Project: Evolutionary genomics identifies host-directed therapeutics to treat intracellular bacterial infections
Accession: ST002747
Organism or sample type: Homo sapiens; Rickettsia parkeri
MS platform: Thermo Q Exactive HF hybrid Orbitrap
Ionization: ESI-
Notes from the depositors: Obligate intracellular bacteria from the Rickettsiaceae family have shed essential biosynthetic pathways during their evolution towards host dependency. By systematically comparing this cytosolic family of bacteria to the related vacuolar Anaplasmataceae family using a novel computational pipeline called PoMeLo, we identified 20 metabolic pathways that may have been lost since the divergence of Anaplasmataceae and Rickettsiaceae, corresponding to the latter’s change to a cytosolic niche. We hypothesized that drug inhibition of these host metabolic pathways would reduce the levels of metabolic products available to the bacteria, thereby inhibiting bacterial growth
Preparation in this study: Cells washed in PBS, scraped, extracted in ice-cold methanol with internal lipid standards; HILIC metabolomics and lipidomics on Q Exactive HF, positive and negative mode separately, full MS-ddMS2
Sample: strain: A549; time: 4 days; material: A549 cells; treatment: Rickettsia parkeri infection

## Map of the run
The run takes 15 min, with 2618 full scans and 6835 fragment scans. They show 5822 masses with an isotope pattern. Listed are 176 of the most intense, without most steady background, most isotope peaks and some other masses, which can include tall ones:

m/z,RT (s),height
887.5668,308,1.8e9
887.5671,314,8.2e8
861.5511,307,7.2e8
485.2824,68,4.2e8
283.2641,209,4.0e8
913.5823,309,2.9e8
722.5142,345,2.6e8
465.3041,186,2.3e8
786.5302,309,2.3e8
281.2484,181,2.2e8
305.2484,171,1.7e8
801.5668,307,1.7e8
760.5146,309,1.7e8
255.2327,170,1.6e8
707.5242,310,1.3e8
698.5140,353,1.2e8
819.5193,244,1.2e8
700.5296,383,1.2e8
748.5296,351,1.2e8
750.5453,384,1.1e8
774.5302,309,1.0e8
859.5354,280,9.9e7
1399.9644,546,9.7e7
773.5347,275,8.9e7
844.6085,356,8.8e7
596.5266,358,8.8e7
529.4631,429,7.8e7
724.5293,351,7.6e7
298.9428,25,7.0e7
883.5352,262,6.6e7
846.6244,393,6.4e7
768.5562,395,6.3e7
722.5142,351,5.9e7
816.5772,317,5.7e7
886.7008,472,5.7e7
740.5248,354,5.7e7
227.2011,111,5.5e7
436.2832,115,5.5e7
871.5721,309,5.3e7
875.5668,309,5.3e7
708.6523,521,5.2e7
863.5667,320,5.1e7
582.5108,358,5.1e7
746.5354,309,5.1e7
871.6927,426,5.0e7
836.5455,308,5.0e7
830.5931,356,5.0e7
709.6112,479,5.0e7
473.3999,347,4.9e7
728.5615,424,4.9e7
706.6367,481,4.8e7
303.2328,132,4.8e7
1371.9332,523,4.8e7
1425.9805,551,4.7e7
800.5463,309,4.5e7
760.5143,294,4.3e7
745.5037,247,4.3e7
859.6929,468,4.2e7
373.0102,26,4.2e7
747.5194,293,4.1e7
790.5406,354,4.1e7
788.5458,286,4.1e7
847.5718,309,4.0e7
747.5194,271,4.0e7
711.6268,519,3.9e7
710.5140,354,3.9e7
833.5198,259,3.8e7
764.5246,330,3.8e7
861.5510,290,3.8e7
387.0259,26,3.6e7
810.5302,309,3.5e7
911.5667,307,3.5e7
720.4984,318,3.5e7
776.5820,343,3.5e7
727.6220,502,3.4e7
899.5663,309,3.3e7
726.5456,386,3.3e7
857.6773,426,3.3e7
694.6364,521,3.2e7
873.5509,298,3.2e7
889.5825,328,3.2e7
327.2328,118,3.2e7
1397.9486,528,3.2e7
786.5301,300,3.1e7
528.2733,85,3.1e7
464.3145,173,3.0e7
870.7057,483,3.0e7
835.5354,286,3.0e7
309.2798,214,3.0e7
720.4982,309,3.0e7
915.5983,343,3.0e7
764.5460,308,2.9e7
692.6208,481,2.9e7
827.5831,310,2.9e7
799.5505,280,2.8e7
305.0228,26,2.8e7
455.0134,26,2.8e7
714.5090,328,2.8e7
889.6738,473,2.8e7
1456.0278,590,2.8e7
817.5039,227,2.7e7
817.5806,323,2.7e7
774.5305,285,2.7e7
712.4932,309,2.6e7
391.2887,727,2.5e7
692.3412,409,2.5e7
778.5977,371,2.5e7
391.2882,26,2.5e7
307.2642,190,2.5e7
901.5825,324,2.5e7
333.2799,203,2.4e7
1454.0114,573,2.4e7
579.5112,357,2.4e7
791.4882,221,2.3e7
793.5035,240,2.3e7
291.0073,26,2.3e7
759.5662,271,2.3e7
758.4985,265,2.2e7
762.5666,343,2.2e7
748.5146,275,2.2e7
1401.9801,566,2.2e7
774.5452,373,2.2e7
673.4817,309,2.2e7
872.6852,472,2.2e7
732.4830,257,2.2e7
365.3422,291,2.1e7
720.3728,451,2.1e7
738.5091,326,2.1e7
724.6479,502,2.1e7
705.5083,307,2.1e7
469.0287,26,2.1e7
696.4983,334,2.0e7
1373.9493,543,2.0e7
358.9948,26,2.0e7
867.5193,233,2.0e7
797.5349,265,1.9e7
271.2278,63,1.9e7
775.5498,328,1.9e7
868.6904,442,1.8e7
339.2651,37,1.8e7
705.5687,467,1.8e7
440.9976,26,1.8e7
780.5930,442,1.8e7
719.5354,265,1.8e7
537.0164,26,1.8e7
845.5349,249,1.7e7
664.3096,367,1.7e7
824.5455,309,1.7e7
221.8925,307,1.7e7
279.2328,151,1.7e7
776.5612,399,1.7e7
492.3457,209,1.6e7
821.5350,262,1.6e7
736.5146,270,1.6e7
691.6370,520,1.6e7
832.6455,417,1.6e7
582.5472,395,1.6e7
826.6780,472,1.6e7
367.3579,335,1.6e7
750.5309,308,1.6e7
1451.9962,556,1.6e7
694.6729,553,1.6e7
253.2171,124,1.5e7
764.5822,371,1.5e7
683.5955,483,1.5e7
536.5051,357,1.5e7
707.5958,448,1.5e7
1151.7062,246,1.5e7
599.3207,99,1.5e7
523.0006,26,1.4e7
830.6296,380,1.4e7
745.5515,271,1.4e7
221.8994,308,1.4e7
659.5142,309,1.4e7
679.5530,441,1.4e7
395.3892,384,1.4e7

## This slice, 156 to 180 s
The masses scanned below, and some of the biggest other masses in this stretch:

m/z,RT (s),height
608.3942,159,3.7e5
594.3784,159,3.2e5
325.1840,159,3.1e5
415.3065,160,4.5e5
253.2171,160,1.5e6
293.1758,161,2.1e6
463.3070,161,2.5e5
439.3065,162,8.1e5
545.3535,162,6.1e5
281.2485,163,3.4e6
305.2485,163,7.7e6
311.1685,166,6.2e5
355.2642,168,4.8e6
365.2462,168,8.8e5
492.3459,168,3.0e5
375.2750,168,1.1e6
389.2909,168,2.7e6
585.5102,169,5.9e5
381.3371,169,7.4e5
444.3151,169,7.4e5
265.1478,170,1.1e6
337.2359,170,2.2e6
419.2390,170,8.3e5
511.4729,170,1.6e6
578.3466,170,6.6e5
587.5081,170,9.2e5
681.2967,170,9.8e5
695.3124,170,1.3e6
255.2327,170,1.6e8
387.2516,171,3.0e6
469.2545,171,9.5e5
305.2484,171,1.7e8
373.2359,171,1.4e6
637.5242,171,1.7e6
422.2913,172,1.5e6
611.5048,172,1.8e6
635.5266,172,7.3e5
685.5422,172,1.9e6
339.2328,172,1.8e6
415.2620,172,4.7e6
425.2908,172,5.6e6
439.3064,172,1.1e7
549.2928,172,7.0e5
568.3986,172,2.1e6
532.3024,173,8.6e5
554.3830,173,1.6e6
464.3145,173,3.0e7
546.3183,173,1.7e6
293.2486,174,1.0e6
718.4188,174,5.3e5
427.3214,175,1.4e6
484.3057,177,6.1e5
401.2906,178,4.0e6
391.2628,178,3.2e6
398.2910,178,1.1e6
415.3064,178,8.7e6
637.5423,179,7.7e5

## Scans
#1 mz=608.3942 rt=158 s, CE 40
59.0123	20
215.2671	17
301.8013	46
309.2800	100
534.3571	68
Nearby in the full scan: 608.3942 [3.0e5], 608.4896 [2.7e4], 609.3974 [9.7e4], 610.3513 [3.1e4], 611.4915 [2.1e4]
Ion formula C30H59NO9P-; adduct and structure open. Likely class: Glycerophospholipids.
Peaks: 534.3571 = C27H53NO7P- (C3H6O2 lost); 309.2800 = C20H37O2-

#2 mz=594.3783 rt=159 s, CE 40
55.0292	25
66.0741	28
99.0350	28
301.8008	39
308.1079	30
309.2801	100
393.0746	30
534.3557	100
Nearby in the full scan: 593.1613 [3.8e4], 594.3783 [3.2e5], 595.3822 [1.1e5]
Level 3: LPC 20:1 | C28H56NO7P | [M+HCOO]-.
Peaks: 534.3557 = C27H53NO7P- (C2H4O2 lost); 309.2801 = C20H37O2-

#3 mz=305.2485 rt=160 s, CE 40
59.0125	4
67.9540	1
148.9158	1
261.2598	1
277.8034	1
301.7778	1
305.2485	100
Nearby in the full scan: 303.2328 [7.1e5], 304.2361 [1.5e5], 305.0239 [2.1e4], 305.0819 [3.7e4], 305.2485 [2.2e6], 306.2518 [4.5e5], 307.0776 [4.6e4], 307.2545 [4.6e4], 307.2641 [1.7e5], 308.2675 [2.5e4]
Ion formula C20H33O2-; adduct and structure open. A better scan would help confirm this.

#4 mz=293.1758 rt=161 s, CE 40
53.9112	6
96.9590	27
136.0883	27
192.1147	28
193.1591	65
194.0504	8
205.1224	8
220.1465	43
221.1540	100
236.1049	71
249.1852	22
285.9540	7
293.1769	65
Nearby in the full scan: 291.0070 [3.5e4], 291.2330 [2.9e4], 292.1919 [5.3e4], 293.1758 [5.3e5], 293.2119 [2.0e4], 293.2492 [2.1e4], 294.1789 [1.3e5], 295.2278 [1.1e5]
Precursor loses CO2 to 249.1852. Tentative formulas, best first: C17H25O4-, score 0.76. If C17H25O4-: fragment formulas: 249.1852 C16H25O2-, 221.1540 C14H21O2-, 205.1224 C13H17O2-, 193.1591 C13H21O-. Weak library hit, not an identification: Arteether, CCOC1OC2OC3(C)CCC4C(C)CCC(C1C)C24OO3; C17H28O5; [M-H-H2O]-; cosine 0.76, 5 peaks.

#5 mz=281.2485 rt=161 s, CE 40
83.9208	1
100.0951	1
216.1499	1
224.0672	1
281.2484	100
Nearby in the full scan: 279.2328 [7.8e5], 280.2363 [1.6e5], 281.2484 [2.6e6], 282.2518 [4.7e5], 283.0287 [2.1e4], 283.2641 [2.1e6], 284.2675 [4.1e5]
Best ion formula, uncertain: C18H33O2-. A better scan would help confirm this.

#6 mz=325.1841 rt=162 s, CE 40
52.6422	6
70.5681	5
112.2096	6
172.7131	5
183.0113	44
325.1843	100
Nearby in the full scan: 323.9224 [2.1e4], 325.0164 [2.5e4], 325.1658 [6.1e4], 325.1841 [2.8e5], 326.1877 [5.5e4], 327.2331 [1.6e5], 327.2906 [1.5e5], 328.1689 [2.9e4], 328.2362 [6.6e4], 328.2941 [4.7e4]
Ion C18H29O3S-, likely [M-H]- of C18H30O3S; structure open. Likely class: Benzene and substituted derivatives. A better scan would help confirm this.
Peaks: 325.1843 = C18H29O3S- precursor; 183.0113 = C8H7O3S-
Candidates for C18H30O3S [M-H]-, with the chance of each: 4-dodecan-3-ylbenzenesulfonic acid, CCCCCCCCCC(CC)c1ccc(S(=O)(=O)O)cc1 (9%); 4-dodecan-2-ylbenzenesulfonic acid, CCCCCCCCCCC(C)c1ccc(S(=O)(=O)O)cc1 (7%); 4-dodecan-5-ylbenzenesulfonic acid, CCCCCCCC(CCCC)c1ccc(S(=O)(=O)O)cc1 (4%); 4-dodecan-4-ylbenzenesulfonic acid, CCCCCCCCC(CCC)c1ccc(S(=O)(=O)O)cc1 (3%); 4-dodecan-6-ylbenzenesulfonic acid, CCCCCCC(CCCCC)c1ccc(S(=O)(=O)O)cc1 (3%); something else (74%)

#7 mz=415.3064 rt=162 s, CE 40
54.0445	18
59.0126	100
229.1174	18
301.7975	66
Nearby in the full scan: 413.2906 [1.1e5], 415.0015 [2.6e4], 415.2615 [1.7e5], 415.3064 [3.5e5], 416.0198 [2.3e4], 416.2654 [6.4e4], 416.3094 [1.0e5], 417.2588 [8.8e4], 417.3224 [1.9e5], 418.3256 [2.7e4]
Best ion formula, uncertain: C23H43O6-. A better scan would help confirm this. Some main peaks are unassigned, so the spectrum may be mixed.

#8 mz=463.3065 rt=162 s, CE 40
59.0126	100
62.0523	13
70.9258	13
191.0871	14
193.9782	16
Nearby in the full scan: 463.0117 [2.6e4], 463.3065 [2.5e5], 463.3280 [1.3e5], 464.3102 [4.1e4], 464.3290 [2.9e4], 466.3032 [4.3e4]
Best ion formula, uncertain: C27H43O6-. A better scan would help confirm this.

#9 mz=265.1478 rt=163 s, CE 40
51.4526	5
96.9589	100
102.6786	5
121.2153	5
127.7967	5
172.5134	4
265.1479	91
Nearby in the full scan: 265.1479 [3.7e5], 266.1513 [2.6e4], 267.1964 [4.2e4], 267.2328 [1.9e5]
Ion formula C12H25O4S-; adduct and structure open. A better scan would help confirm this.

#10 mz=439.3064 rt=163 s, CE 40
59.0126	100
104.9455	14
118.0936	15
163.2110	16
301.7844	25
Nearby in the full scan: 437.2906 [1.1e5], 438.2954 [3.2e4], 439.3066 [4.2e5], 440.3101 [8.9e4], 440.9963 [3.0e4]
Best ion formula, uncertain: C23H44NaO6-. Another ion of the same compound would help confirm this.

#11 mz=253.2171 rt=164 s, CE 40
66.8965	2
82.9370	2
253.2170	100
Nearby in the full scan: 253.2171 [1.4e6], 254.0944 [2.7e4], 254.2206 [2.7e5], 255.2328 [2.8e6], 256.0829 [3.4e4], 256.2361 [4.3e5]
Best ion formula, uncertain: C16H29O2-. A better scan would help confirm this.

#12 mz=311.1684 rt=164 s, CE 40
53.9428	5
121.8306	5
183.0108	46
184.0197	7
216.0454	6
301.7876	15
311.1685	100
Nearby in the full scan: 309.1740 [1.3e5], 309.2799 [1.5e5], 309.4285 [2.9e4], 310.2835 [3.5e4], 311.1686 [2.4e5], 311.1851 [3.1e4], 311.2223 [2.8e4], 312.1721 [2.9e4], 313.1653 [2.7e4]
Best ion formula, uncertain: C17H27O3S-. A better scan would help confirm this.

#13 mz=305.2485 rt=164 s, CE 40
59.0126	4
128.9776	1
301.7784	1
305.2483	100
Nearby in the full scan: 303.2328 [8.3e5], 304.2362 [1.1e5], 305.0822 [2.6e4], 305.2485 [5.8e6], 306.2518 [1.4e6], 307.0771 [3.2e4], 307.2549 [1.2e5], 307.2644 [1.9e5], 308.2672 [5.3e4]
Best ion formula, uncertain: C20H33O2-. A better scan would help confirm this.

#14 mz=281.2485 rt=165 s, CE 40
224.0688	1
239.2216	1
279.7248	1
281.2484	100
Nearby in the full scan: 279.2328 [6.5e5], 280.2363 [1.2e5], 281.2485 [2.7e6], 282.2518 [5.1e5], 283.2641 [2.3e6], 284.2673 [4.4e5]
Best ion formula, uncertain: C18H33O2-. A better scan would help confirm this.

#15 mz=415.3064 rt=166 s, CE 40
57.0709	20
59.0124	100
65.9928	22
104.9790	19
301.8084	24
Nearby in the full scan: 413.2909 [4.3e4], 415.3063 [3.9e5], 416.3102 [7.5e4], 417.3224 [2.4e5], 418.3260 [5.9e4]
Best ion formula, uncertain: C23H43O6-. A better scan would help confirm this.

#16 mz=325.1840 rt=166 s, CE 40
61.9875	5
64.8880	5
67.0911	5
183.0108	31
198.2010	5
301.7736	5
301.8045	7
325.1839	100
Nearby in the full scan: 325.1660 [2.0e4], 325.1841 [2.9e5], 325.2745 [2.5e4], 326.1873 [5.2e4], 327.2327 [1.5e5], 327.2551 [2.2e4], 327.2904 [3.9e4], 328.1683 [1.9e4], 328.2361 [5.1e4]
Ion formula C18H29O3S-; adduct and structure open. A better scan would help confirm this.

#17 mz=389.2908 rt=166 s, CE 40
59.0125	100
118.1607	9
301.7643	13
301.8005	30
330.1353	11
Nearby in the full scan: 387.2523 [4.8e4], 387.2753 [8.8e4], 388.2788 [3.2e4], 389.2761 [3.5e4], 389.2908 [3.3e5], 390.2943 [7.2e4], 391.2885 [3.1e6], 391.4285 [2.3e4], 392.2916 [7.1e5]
Best ion formula, uncertain: C21H41O6-. A better scan would help confirm this.

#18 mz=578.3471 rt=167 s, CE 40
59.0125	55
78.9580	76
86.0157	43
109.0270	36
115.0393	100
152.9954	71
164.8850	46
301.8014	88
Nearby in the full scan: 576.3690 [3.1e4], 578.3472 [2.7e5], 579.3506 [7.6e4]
Best ion formula, uncertain: C28H53NO9P-.
Peaks: 152.9954 = C3H6O5P-; 115.0393 = C5H7O3-; 78.9580 = O3P-
Candidates for C28H54NO9P [M-H]-, with the chance of each: CCCCCCCC(=O)OC(COC(=O)CCCCCCCCCCCCCCNC(C)=O)COP(=O)(O)O (11%); CCCCCCCCC(=O)OC(COC(=O)CCCCCCCCCCCCCNC(C)=O)COP(=O)(O)O (4%); CCCCCCCCCCCCC(=O)OC(COC(=O)CCCCCCCCCNC(C)=O)COP(=O)(O)O (4%); CCCCCCCCCCCCCC(=O)OC(COC(=O)CCCCCCCCNC(C)=O)COP(=O)(O)O (3%); CCCCCCCCCCCCCCC(=O)OC(COC(=O)CCCCCCCNC(C)=O)COP(=O)(O)O (3%); something else (75%)

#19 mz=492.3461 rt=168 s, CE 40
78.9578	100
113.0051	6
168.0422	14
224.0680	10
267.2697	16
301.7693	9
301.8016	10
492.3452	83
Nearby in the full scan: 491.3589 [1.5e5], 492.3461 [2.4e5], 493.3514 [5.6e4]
Best ion formula, uncertain: C25H51NO6P-. Another ion of the same compound would help confirm this.

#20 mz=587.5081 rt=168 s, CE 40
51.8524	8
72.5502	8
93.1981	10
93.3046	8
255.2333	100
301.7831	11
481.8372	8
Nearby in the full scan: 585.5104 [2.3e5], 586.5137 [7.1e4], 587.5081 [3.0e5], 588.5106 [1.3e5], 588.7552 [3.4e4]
Best ion formula, uncertain: C35H69O6-. The selected precursor is its M+2 isotope peak.

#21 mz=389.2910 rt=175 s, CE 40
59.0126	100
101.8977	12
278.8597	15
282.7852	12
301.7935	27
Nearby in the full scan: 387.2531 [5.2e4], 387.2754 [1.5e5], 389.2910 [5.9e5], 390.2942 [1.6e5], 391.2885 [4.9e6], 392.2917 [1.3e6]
Best ion formula, uncertain: C21H41O6-. A better scan would help confirm this.

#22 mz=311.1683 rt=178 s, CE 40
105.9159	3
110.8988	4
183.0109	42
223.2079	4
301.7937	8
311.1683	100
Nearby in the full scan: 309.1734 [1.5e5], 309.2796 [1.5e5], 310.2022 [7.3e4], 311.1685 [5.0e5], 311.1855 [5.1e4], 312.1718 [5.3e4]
Ion C17H27O3S-, likely [M-H]- of C17H28O3S; structure open. Likely class: Benzene and substituted derivatives. A better scan would help confirm this.
Peaks: 311.1683 = C17H27O3S- precursor; 183.0109 = C8H7O3S-
Candidates for C17H28O3S [M-H]-, with the chance of each: 4-undecan-3-ylbenzenesulfonic acid, CCCCCCCCC(CC)c1ccc(S(=O)(=O)O)cc1 (12%); 4-undecan-6-ylbenzenesulfonic acid, CCCCCC(CCCCC)c1ccc(S(=O)(=O)O)cc1 (10%); C11-LAS, CCCCCCC(CCCC)c1ccc(S(=O)(=O)O)cc1 (6%); 4-undecan-2-ylbenzenesulfonic acid, CCCCCCCCCC(C)c1ccc(S(=O)(=O)O)cc1 (6%); something else (66%)

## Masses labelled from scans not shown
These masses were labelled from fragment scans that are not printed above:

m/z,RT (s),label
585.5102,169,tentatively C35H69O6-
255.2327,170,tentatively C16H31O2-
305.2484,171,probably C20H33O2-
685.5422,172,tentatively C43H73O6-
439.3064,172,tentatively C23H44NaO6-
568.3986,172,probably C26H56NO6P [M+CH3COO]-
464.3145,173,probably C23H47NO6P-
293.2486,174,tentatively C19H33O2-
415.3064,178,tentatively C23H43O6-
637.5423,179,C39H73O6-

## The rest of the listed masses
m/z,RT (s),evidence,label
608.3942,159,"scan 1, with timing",probably [M+CH3COO]- of the molecule that gives 594.3784 (LPC 20:1)
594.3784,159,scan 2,"LPC 20:1, C28H56NO7P [M+HCOO]-"
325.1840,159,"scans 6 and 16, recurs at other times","probably C18H30O3S [M-H]- (perhaps background, or a peak's tail)"
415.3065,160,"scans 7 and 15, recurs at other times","tentatively C23H43O6- (the spectrum may be mixed) (perhaps background, or a peak's tail)"
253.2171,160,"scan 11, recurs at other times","tentatively C16H29O2- (perhaps background, or a peak's tail)"
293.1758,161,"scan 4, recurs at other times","unknown (perhaps background, or a peak's tail)"
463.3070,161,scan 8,tentatively C27H43O6-
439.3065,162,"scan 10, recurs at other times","tentatively C23H44NaO6- (perhaps background, or a peak's tail)"
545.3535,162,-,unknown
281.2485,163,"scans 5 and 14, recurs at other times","tentatively C18H33O2- (perhaps background, or a peak's tail)"
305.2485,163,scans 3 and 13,probably C20H33O2-
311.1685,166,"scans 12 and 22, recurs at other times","probably C17H28O3S [M-H]- (perhaps background, or a peak's tail)"
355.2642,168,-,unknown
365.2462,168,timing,probably [M+Cl]- of the molecule that gives 389.2909 (tentatively C19H38O4)
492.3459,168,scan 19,tentatively C25H51NO6P-
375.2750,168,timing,probably [M+HCOO]- of the molecule that gives 389.2909 (tentatively C19H38O4)
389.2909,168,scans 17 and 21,"tentatively C21H41O6-, which with 375.2750 and 365.2462 fits [M+CH3COO]- of C19H38O4"
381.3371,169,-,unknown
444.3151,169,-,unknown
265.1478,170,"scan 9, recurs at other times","probably C12H25O4S- (perhaps background, or a peak's tail)"
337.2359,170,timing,probably [M-H+CH3COONa]- of the molecule that gives 255.2327 (tentatively C16H32O2)
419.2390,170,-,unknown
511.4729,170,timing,probably [2M-H]- of the molecule that gives 255.2327 (tentatively C16H32O2)
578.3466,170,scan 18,tentatively C28H53NO9P-
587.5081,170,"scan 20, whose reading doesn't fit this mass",unknown
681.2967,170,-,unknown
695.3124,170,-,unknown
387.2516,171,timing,probably [M-H+CH3COONa]- of the molecule that gives 305.2484 (C20H34O2)
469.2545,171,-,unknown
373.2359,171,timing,probably [M-H+HCOONa]- of the molecule that gives 305.2484 (C20H34O2)
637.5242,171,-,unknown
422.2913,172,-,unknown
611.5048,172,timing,probably [2M-H]- of the molecule that gives 305.2484 (C20H34O2)
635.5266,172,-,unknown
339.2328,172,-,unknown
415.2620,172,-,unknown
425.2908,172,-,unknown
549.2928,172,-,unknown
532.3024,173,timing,probably [M-H+HCOONa]- of the molecule that gives 464.3145 (C23H48NO6P)
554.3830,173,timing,probably [M+HCOO]- of the molecule that gives 568.3986 (C26H56NO6P)
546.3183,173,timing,probably [M-H+CH3COONa]- of the molecule that gives 464.3145 (C23H48NO6P)
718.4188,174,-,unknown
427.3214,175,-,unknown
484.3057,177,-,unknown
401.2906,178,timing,probably [M+HCOO]- of the molecule that gives 415.3064 (tentatively C21H40O4)
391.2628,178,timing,probably [M+Cl]- of the molecule that gives 415.3064 (tentatively C21H40O4)
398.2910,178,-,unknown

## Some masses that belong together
- At 159 s, 2 masses probably come from one molecule, LPC 20:1 (C28H56NO7P): 594.3784 [M+HCOO]- and 608.3942 [M+CH3COO]-.
- At 168 s, 3 masses probably come from one molecule, C19H38O4: 389.2909 [M+CH3COO]-, 375.2750 [M+HCOO]- and 365.2462 [M+Cl]-.
- At 170 s, 3 masses probably come from one molecule, C16H32O2: 255.2327 [M-H]-, 337.2359 [M-H+CH3COONa]- and 511.4729 [2M-H]-.
- At 171 s, 4 masses probably come from one molecule, C20H34O2: 305.2484 [M-H]-, 373.2359 [M-H+HCOONa]-, 387.2516 [M-H+CH3COONa]- and 611.5048 [2M-H]-.
- At 172 s, 2 masses probably come from one molecule, C26H56NO6P: 568.3986 [M+CH3COO]- and 554.3830 [M+HCOO]-.
- At 173 s, 3 masses probably come from one molecule, C23H48NO6P: 464.3145 [M-H]-, 532.3024 [M-H+HCOONa]- and 546.3183 [M-H+CH3COONa]-.
- At 178 s, 3 masses probably come from one molecule, C21H40O4: 415.3064 [M+CH3COO]-, 401.2906 [M+HCOO]- and 391.2628 [M+Cl]-.